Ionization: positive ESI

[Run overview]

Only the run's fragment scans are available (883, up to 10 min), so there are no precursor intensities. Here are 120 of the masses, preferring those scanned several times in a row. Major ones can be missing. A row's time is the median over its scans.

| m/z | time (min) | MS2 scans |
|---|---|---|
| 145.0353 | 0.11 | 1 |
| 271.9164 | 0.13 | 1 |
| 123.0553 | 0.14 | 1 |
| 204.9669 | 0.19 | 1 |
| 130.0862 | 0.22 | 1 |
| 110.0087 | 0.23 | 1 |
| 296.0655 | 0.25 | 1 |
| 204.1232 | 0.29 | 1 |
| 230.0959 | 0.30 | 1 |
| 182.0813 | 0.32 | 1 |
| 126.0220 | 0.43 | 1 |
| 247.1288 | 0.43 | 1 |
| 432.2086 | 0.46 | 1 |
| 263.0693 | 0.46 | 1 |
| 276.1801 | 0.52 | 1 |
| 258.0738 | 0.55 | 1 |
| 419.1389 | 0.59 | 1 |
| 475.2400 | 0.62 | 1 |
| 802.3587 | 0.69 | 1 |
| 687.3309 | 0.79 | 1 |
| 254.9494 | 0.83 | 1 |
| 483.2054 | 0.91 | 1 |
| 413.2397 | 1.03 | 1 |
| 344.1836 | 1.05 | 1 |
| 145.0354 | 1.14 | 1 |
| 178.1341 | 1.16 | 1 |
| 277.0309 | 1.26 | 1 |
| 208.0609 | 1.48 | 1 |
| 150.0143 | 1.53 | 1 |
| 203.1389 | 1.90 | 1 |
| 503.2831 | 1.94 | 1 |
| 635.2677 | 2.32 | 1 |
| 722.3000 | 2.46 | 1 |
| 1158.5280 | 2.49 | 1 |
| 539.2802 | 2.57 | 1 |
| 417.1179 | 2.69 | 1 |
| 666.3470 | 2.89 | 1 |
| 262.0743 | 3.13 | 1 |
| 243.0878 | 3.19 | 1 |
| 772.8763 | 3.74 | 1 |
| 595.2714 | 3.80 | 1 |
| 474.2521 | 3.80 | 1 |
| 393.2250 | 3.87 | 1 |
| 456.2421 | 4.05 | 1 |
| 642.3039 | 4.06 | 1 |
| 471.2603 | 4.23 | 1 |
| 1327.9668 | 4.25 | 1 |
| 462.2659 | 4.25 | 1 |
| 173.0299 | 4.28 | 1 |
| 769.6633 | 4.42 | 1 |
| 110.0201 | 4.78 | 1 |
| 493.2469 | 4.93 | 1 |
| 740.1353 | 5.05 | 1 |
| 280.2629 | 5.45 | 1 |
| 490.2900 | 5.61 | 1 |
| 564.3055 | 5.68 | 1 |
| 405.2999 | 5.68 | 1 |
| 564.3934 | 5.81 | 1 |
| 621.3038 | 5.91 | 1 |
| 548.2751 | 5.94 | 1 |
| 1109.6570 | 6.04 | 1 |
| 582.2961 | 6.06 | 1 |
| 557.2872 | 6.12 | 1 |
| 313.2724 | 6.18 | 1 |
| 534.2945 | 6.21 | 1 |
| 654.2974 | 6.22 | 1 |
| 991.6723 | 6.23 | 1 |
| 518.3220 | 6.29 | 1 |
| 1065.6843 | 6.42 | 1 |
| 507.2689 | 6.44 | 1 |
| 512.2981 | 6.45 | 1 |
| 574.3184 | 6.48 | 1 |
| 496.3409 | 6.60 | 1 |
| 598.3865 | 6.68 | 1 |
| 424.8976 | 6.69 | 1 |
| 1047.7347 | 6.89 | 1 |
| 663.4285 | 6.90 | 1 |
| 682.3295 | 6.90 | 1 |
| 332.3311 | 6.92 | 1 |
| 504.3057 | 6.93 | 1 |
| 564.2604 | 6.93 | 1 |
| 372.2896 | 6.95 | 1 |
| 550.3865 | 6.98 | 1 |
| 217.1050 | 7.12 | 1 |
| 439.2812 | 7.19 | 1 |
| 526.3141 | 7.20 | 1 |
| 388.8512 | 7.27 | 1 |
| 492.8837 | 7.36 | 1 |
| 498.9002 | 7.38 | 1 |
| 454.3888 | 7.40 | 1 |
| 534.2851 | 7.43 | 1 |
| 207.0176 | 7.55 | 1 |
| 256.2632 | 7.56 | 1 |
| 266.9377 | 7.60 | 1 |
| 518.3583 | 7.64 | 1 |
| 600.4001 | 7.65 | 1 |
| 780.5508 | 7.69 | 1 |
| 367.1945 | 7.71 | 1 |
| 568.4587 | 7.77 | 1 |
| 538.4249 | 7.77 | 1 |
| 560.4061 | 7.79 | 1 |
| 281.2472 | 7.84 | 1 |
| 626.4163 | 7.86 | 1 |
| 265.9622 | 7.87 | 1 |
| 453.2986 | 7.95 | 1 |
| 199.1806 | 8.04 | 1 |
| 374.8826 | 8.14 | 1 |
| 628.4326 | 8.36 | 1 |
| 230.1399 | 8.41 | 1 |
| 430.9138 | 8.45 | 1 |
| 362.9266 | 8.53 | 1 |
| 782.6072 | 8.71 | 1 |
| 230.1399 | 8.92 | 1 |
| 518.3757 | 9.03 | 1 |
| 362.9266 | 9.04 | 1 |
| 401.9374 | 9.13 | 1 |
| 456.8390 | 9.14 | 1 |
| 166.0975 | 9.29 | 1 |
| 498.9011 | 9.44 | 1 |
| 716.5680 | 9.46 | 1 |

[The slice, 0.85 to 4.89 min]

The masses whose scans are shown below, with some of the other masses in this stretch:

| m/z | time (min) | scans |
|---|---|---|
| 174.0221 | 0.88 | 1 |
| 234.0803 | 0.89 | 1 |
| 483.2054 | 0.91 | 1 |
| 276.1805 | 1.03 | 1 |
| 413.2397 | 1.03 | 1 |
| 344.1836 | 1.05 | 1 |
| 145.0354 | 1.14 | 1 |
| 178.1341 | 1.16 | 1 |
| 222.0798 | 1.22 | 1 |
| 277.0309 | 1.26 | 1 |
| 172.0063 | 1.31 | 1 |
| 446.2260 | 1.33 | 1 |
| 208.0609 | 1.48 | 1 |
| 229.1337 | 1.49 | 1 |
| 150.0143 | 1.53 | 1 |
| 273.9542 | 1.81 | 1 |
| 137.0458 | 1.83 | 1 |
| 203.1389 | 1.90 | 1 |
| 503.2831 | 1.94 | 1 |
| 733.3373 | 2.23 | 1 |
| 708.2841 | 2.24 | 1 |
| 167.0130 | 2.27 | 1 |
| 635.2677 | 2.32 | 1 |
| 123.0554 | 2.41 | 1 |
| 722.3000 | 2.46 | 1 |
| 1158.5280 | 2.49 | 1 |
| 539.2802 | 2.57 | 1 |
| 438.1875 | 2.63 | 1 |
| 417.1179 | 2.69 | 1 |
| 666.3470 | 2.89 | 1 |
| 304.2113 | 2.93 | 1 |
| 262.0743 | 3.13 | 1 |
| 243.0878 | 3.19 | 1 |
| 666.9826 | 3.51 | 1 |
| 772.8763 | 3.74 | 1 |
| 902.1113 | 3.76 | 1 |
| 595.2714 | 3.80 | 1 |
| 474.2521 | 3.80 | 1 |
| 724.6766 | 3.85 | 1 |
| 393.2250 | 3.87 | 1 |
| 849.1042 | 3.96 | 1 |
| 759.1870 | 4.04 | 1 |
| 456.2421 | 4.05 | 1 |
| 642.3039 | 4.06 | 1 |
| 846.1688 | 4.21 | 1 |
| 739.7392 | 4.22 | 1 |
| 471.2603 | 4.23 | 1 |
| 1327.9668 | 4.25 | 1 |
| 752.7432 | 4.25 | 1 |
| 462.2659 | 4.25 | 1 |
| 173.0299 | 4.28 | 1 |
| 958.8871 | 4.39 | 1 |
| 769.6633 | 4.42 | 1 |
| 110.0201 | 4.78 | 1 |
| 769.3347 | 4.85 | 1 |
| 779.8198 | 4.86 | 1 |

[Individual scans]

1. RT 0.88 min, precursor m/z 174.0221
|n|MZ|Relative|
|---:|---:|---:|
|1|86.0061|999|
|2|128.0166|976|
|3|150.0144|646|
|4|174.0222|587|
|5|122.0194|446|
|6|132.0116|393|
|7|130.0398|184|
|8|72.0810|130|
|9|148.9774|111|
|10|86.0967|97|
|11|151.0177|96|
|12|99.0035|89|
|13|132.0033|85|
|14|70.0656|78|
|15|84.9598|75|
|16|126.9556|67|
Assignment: Ion formula C6H8NO3S+; adduct and structure open. (p = 0.94).
Structure candidates for C6H7NO3S [M+H]+, most likely first: 7-oxo-4-thia-1-azabicyclo[3.2.0]heptane-2-carboxylic acid, O=C(O)C1CSC2CC(=O)N21 (0.17) | CC(=O)C1=NC(C(=O)O)CS1 (in silico) (0.16) | 7-oxo-4-thia-1-azabicyclo[3.2.0]heptane-3-carboxylic acid, O=C(O)C1CN2C(=O)CC2S1 (0.04) | something else (0.63)
Annotated peaks: m/z 70.0656 C4H8N+ | m/z 86.0061 C3H4NS+ | m/z 128.0166 C5H6NOS+ | m/z 132.0116 C4H6NO2S+ | m/z 174.0222 C6H8NO3S+ precursor

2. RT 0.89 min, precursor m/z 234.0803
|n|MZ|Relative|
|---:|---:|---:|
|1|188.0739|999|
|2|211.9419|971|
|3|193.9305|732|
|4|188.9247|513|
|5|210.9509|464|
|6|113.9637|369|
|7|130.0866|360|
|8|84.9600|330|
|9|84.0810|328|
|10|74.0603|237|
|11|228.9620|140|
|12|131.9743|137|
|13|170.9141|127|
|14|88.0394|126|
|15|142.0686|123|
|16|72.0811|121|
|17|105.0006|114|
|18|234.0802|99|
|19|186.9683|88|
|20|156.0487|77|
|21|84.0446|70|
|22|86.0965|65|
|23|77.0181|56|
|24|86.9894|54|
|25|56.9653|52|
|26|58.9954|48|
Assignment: Ion formula C9H16NO4S+; adduct and structure open. A better scan would help confirm this. Much of the strong signal is not assigned to this ion.

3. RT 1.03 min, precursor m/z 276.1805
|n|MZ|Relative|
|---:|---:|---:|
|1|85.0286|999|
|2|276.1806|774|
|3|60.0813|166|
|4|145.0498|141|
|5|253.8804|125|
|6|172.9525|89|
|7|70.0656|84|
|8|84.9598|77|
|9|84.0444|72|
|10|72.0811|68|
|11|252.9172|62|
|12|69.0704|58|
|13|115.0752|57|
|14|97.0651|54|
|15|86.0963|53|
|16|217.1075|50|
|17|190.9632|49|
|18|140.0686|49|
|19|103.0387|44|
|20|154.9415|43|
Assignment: CAR 6:0;O, C13H25NO5, [M+H]+; acylcarnitine by its class-specific fragments.
Annotated peaks: m/z 60.0813 C3H10N+ | m/z 69.0704 C5H9+ | m/z 70.0656 C4H8N+ | m/z 72.0811 C4H10N+ | m/z 84.0444 C4H6NO+ | m/z 85.0286 C4H5O2+ | m/z 86.0963 C5H12N+ | m/z 97.0651 C6H9O+ | m/z 103.0387 C4H7O3+ | m/z 115.0752 C6H11O2+ | m/z 145.0498 C6H9O4+ | m/z 217.1075 C10H17O5+ | m/z 276.1806 C13H26NO5+ precursor

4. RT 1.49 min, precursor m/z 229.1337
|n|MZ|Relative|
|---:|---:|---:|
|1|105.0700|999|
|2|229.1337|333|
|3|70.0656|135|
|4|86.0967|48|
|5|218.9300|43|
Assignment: Tentative composition C14H17N2O+. (p = 0.53).
Annotated peaks: m/z 70.0656 C4H8N+ | m/z 86.0967 C5H12N+ | m/z 105.0700 C8H9+ | m/z 229.1337 C14H17N2O+ precursor

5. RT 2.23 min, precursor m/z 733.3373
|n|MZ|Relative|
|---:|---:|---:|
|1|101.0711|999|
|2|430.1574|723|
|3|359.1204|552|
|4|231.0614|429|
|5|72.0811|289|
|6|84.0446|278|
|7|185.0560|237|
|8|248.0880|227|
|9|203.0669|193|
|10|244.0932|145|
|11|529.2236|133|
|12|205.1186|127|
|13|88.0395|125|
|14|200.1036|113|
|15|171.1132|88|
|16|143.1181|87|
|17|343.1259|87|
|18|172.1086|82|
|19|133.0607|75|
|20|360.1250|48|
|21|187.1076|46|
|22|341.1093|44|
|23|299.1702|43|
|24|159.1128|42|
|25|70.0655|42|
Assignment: Tentative composition C29H49N8O14+. (p = 0.66).
Annotated peaks: m/z 70.0655 C4H8N+ | m/z 72.0811 C4H10N+ | m/z 84.0446 C4H6NO+ | m/z 88.0395 C3H6NO2+ | m/z 101.0711 C4H9N2O+ | m/z 133.0607 C4H9N2O3+ | m/z 143.1181 C7H15N2O+ | m/z 159.1128 C7H15N2O2+ | m/z 171.1132 C8H15N2O2+ | m/z 172.1086 C7H14N3O2+ | m/z 185.0560 C7H9N2O4+ | m/z 187.1076 C8H15N2O3+ | m/z 200.1036 C8H14N3O3+ | m/z 205.1186 C8H17N2O4+ | m/z 231.0614 C8H11N2O6+ | m/z 244.0932 C9H14N3O5+ | m/z 248.0880 C8H14N3O6+ | m/z 299.1702 C12H27O8+

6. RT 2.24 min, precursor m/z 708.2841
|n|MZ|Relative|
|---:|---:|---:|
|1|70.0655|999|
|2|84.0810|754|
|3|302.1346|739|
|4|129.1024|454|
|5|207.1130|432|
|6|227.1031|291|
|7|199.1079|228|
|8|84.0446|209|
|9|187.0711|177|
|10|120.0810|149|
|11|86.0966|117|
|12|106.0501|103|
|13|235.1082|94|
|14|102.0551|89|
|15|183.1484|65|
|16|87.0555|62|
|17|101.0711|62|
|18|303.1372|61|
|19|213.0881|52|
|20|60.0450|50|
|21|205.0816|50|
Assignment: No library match. No formula scored well. Small ions: 129.1024 C6H13N2O+, 120.0810 C8H10N+, 106.0501 C3H8NO3+, 102.0551 C4H8NO2+, 101.0711 C4H9N2O+, 87.0555 C3H7N2O+, 86.0966 C5H12N+, 84.0810 C5H10N+, 84.0446 C4H6NO+, 70.0655 C4H8N+, 60.0450 C2H6NO+. Often a marker: 84.0810 (lysine or pipecolate immonium), 84.0446 (glutamate or glutamine fragment), 70.0655 (proline immonium); isomers are possible.

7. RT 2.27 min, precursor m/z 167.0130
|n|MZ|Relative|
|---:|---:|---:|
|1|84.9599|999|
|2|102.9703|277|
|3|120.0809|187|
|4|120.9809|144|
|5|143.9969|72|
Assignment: Likely calcium adduct ion: CaC5H7N2O2+. (p = 0.86)

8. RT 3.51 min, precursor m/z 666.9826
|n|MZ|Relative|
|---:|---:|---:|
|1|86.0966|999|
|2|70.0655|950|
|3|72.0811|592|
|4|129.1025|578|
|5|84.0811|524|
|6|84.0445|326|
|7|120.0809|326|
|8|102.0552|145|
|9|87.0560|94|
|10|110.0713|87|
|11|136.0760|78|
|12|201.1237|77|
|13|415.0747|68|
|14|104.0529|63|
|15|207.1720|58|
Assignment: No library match. No formula scored well. Small ions: 136.0760 C8H10NO+, 129.1025 C6H13N2O+, 120.0809 C8H10N+, 110.0713 C5H8N3+, 102.0552 C4H8NO2+, 87.0560 C3H7N2O+, 86.0966 C5H12N+, 84.0811 C5H10N+, 84.0445 C4H6NO+, 72.0811 C4H10N+, 70.0655 C4H8N+. Often a marker: 120.0809 (phenylalanine immonium), 86.0966 (leucine or isoleucine immonium), 84.0811 (lysine or pipecolate immonium); isomers are possible.

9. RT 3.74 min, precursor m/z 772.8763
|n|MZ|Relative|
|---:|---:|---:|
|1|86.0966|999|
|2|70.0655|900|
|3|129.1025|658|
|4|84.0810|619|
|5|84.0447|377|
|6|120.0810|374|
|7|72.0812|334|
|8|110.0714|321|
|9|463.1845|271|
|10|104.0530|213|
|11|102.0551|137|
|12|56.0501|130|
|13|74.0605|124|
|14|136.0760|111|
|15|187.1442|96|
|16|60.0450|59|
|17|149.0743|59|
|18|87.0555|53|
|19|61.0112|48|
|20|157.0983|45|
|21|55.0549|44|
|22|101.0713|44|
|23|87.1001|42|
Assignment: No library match. No formula scored well. Small ions: 136.0760 C8H10NO+, 129.1025 C6H13N2O+, 120.0810 C8H10N+, 110.0714 C5H8N3+, 102.0551 C4H8NO2+, 87.0555 C3H7N2O+, 86.0966 C5H12N+, 84.0810 C5H10N+, 84.0447 C4H6NO+, 74.0605 C3H8NO+, 72.0812 C4H10N+, 70.0655 C4H8N+, 60.0450 C2H6NO+, 56.0501 C3H6N+. Often a marker: 120.0810 (phenylalanine immonium), 110.0714 (histidine immonium), 86.0966 (leucine or isoleucine immonium); isomers are possible.

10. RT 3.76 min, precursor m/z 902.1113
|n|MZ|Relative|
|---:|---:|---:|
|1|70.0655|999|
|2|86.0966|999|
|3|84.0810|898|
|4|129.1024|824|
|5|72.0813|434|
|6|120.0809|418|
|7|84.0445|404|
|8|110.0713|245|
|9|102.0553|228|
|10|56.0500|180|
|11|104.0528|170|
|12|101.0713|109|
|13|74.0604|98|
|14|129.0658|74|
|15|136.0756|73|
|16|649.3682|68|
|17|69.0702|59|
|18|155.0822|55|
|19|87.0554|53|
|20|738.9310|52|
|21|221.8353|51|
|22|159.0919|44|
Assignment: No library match. No formula scored well. Small ions: 136.0756 C8H10NO+, 129.1024 C6H13N2O+, 129.0658 C5H9N2O2+, 120.0809 C8H10N+, 110.0713 C5H8N3+, 102.0553 C4H8NO2+, 101.0713 C4H9N2O+, 87.0554 C3H7N2O+, 86.0966 C5H12N+, 84.0810 C5H10N+, 84.0445 C4H6NO+, 74.0604 C3H8NO+, 72.0813 C4H10N+, 70.0655 C4H8N+, 69.0702 C5H9+, 56.0500 C3H6N+. Often a marker: 120.0809 (phenylalanine immonium), 110.0713 (histidine immonium), 86.0966 (leucine or isoleucine immonium); isomers are possible.

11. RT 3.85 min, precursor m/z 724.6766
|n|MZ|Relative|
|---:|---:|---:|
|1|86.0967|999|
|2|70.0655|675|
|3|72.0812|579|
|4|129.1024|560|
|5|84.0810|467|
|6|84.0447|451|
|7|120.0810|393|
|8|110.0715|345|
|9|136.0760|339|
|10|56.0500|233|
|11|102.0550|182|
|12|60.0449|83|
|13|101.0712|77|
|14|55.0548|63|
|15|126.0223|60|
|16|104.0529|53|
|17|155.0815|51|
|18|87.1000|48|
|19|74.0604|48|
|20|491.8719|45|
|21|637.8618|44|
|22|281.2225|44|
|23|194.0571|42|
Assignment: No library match. No formula scored well. Small ions: 155.0815 C7H11N2O2+, 136.0760 C8H10NO+, 129.1024 C6H13N2O+, 120.0810 C8H10N+, 110.0715 C5H8N3+, 102.0550 C4H8NO2+, 101.0712 C4H9N2O+, 86.0967 C5H12N+, 84.0810 C5H10N+, 84.0447 C4H6NO+, 72.0812 C4H10N+, 70.0655 C4H8N+, 60.0449 C2H6NO+, 56.0500 C3H6N+, 55.0548 C4H7+. Often a marker: 136.0760 (tyrosine immonium), 120.0810 (phenylalanine immonium), 110.0715 (histidine immonium); isomers are possible.

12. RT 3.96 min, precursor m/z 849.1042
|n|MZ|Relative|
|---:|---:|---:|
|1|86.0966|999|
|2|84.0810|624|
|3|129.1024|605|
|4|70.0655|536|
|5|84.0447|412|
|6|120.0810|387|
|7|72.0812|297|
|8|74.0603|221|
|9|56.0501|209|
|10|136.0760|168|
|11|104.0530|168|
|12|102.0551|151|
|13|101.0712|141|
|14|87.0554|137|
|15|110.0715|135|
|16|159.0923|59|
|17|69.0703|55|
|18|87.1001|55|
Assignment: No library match. No formula scored well. Small ions: 159.0923 C10H11N2+, 136.0760 C8H10NO+, 129.1024 C6H13N2O+, 120.0810 C8H10N+, 110.0715 C5H8N3+, 102.0551 C4H8NO2+, 101.0712 C4H9N2O+, 87.0554 C3H7N2O+, 86.0966 C5H12N+, 84.0810 C5H10N+, 84.0447 C4H6NO+, 74.0603 C3H8NO+, 72.0812 C4H10N+, 70.0655 C4H8N+, 69.0703 C5H9+, 56.0501 C3H6N+. Often a marker: 136.0760 (tyrosine immonium), 120.0810 (phenylalanine immonium), 86.0966 (leucine or isoleucine immonium); isomers are possible.

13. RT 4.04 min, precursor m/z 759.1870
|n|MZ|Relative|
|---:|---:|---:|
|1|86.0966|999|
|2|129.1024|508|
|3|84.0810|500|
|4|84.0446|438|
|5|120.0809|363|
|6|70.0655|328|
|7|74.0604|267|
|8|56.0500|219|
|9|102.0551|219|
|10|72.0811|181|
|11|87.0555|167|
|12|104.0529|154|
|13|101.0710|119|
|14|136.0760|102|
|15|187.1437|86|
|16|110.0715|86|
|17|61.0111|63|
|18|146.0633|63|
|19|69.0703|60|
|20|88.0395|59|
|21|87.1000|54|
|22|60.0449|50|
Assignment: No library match. No formula scored well. Small ions: 136.0760 C8H10NO+, 129.1024 C6H13N2O+, 120.0809 C8H10N+, 110.0715 C5H8N3+, 102.0551 C4H8NO2+, 101.0710 C4H9N2O+, 88.0395 C3H6NO2+, 87.0555 C3H7N2O+, 86.0966 C5H12N+, 84.0810 C5H10N+, 84.0446 C4H6NO+, 74.0604 C3H8NO+, 72.0811 C4H10N+, 70.0655 C4H8N+, 69.0703 C5H9+, 60.0449 C2H6NO+, 56.0500 C3H6N+. Often a marker: 120.0809 (phenylalanine immonium), 86.0966 (leucine or isoleucine immonium), 84.0810 (lysine or pipecolate immonium); isomers are possible.

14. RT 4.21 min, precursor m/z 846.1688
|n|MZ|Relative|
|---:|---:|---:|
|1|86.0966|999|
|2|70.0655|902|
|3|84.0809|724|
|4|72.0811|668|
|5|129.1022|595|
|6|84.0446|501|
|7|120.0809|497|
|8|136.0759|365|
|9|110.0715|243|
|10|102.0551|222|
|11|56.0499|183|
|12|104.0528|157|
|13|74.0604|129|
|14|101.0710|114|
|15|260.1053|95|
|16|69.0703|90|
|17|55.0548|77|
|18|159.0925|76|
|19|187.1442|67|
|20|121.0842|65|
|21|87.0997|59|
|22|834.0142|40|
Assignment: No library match. No formula scored well. Small ions: 159.0925 C10H11N2+, 136.0759 C8H10NO+, 129.1022 C6H13N2O+, 120.0809 C8H10N+, 110.0715 C5H8N3+, 102.0551 C4H8NO2+, 101.0710 C4H9N2O+, 86.0966 C5H12N+, 84.0809 C5H10N+, 84.0446 C4H6NO+, 74.0604 C3H8NO+, 72.0811 C4H10N+, 70.0655 C4H8N+, 69.0703 C5H9+, 56.0499 C3H6N+, 55.0548 C4H7+. Often a marker: 136.0759 (tyrosine immonium), 120.0809 (phenylalanine immonium), 110.0715 (histidine immonium); isomers are possible.

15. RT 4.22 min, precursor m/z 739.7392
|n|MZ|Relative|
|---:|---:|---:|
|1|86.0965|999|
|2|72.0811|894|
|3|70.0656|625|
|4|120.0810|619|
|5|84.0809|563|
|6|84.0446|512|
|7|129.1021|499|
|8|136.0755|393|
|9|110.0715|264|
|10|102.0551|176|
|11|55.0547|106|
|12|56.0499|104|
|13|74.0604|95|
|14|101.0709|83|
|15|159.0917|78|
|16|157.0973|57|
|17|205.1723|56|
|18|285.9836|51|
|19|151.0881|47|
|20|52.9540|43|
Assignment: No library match. No formula scored well. Small ions: 159.0917 C10H11N2+, 157.0973 C7H13N2O2+, 120.0810 C8H10N+, 110.0715 C5H8N3+, 102.0551 C4H8NO2+, 101.0709 C4H9N2O+, 86.0965 C5H12N+, 84.0809 C5H10N+, 84.0446 C4H6NO+, 74.0604 C3H8NO+, 72.0811 C4H10N+, 70.0656 C4H8N+, 56.0499 C3H6N+, 55.0547 C4H7+. Often a marker: 120.0810 (phenylalanine immonium), 110.0715 (histidine immonium), 86.0965 (leucine or isoleucine immonium); isomers are possible.

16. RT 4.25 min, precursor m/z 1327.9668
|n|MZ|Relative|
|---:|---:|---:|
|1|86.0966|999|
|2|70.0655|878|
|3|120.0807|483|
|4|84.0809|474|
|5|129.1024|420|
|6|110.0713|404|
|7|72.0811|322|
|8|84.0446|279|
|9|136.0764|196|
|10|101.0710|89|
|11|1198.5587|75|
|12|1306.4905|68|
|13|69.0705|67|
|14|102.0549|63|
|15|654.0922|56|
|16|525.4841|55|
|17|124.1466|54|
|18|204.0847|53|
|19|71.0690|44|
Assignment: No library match. No formula scored well. Small ions: 136.0764 C8H10NO+, 129.1024 C6H13N2O+, 120.0807 C8H10N+, 110.0713 C5H8N3+, 102.0549 C4H8NO2+, 101.0710 C4H9N2O+, 86.0966 C5H12N+, 84.0809 C5H10N+, 84.0446 C4H6NO+, 72.0811 C4H10N+, 70.0655 C4H8N+, 69.0705 C5H9+. Often a marker: 136.0764 (tyrosine immonium), 120.0807 (phenylalanine immonium), 110.0713 (histidine immonium); isomers are possible.

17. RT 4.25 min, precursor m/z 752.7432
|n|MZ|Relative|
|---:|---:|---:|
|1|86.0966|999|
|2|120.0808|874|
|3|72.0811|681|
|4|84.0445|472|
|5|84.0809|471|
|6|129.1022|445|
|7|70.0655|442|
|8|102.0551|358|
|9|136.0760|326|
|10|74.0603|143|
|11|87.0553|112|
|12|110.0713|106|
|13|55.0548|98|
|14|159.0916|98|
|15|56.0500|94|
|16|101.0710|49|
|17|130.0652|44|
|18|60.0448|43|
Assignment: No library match. No formula scored well. Small ions: 159.0916 C10H11N2+, 136.0760 C8H10NO+, 129.1022 C6H13N2O+, 120.0808 C8H10N+, 110.0713 C5H8N3+, 102.0551 C4H8NO2+, 87.0553 C3H7N2O+, 86.0966 C5H12N+, 84.0809 C5H10N+, 84.0445 C4H6NO+, 74.0603 C3H8NO+, 72.0811 C4H10N+, 70.0655 C4H8N+, 56.0500 C3H6N+, 55.0548 C4H7+. Often a marker: 136.0760 (tyrosine immonium), 120.0808 (phenylalanine immonium), 86.0966 (leucine or isoleucine immonium); isomers are possible.

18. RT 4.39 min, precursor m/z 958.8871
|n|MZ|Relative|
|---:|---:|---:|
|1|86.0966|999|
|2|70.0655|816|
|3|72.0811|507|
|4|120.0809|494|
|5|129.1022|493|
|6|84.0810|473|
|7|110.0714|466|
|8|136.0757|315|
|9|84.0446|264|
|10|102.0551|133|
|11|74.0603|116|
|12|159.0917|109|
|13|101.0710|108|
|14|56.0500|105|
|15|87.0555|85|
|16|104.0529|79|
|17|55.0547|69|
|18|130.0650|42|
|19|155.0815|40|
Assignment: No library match. No formula scored well. Small ions: 159.0917 C10H11N2+, 136.0757 C8H10NO+, 129.1022 C6H13N2O+, 120.0809 C8H10N+, 110.0714 C5H8N3+, 102.0551 C4H8NO2+, 101.0710 C4H9N2O+, 87.0555 C3H7N2O+, 86.0966 C5H12N+, 84.0810 C5H10N+, 84.0446 C4H6NO+, 74.0603 C3H8NO+, 72.0811 C4H10N+, 70.0655 C4H8N+, 56.0500 C3H6N+, 55.0547 C4H7+. Often a marker: 136.0757 (tyrosine immonium), 120.0809 (phenylalanine immonium), 110.0714 (histidine immonium); isomers are possible.

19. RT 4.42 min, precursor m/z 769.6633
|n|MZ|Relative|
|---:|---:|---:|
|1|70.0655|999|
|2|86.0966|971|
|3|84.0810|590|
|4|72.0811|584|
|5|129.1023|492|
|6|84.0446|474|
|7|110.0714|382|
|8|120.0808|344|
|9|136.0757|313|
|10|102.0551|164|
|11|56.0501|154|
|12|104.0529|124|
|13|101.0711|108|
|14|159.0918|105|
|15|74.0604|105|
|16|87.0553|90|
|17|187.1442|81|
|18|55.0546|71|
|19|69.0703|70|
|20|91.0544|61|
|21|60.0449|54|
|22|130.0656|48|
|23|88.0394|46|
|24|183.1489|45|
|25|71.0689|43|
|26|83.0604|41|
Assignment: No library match. No formula scored well. Small ions: 159.0918 C10H11N2+, 136.0757 C8H10NO+, 129.1023 C6H13N2O+, 120.0808 C8H10N+, 110.0714 C5H8N3+, 102.0551 C4H8NO2+, 101.0711 C4H9N2O+, 91.0544 C7H7+, 87.0553 C3H7N2O+, 86.0966 C5H12N+, 84.0810 C5H10N+, 84.0446 C4H6NO+, 74.0604 C3H8NO+, 72.0811 C4H10N+, 70.0655 C4H8N+, 69.0703 C5H9+, 60.0449 C2H6NO+, 56.0501 C3H6N+, 55.0546 C4H7+. Often a marker: 136.0757 (tyrosine immonium), 120.0808 (phenylalanine immonium), 110.0714 (histidine immonium); isomers are possible.

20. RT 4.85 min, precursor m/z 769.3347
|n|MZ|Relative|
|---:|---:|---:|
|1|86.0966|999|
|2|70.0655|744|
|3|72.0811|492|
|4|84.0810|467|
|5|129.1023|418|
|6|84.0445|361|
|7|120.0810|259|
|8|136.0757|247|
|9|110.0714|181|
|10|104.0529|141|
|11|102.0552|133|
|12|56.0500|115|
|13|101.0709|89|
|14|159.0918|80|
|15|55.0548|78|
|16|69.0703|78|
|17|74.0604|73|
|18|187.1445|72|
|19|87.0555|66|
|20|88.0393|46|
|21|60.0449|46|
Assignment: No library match. No formula scored well. Small ions: 159.0918 C10H11N2+, 136.0757 C8H10NO+, 129.1023 C6H13N2O+, 120.0810 C8H10N+, 110.0714 C5H8N3+, 102.0552 C4H8NO2+, 101.0709 C4H9N2O+, 87.0555 C3H7N2O+, 86.0966 C5H12N+, 84.0810 C5H10N+, 84.0445 C4H6NO+, 74.0604 C3H8NO+, 72.0811 C4H10N+, 70.0655 C4H8N+, 69.0703 C5H9+, 56.0500 C3H6N+, 55.0548 C4H7+. Often a marker: 136.0757 (tyrosine immonium), 120.0810 (phenylalanine immonium), 110.0714 (histidine immonium); isomers are possible.

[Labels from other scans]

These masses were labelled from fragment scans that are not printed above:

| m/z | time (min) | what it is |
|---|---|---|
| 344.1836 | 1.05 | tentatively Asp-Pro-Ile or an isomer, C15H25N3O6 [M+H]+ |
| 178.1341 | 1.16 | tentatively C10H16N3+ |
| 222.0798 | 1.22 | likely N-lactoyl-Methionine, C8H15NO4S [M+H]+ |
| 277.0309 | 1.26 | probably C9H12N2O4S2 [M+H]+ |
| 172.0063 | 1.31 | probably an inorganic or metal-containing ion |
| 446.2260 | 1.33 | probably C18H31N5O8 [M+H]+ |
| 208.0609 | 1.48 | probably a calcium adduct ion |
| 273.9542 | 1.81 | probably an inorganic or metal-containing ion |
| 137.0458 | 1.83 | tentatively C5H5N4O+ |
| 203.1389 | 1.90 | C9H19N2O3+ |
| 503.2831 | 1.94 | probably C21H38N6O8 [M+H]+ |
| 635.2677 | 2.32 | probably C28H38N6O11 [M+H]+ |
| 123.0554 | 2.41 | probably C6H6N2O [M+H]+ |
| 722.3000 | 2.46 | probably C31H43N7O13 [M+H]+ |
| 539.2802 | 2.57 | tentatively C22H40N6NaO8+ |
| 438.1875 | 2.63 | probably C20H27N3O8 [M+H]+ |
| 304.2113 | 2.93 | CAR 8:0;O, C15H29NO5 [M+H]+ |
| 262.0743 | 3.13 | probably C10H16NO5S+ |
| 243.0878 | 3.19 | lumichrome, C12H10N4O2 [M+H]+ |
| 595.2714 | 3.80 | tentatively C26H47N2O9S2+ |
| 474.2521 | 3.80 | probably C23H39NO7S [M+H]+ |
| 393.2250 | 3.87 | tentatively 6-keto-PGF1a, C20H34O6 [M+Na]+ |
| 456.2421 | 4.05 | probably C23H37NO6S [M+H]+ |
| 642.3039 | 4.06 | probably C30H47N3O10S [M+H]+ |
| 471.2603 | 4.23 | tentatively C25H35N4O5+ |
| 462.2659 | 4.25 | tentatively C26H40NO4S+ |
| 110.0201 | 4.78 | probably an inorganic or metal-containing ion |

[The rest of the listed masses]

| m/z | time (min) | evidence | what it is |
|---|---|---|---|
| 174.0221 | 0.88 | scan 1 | C6H8NO3S+ |
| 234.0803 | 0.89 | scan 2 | probably C9H16NO4S+ (the spectrum may be mixed) |
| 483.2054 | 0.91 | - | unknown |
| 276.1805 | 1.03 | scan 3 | CAR 6:0;O, C13H25NO5 [M+H]+ |
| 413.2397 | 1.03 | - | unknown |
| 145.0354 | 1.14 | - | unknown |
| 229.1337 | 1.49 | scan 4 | tentatively C14H17N2O+ |
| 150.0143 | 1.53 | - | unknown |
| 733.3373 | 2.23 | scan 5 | tentatively C29H49N8O14+ |
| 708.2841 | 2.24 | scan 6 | unknown |
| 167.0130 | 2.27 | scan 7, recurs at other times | probably a calcium adduct ion (perhaps background, or a peak's tail) |
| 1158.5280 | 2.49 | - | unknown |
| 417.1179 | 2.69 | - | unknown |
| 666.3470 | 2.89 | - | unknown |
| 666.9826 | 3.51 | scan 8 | unknown |
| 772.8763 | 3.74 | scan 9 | unknown |
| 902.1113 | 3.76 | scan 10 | unknown |
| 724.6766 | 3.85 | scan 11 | unknown |
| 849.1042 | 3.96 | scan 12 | unknown |
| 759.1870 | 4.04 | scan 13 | unknown |
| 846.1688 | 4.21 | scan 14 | unknown |
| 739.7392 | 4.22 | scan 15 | unknown |
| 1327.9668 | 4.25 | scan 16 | unknown |
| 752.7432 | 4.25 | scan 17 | unknown |
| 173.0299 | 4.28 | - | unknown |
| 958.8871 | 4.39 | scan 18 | unknown |
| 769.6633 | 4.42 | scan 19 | unknown |
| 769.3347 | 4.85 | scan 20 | unknown |
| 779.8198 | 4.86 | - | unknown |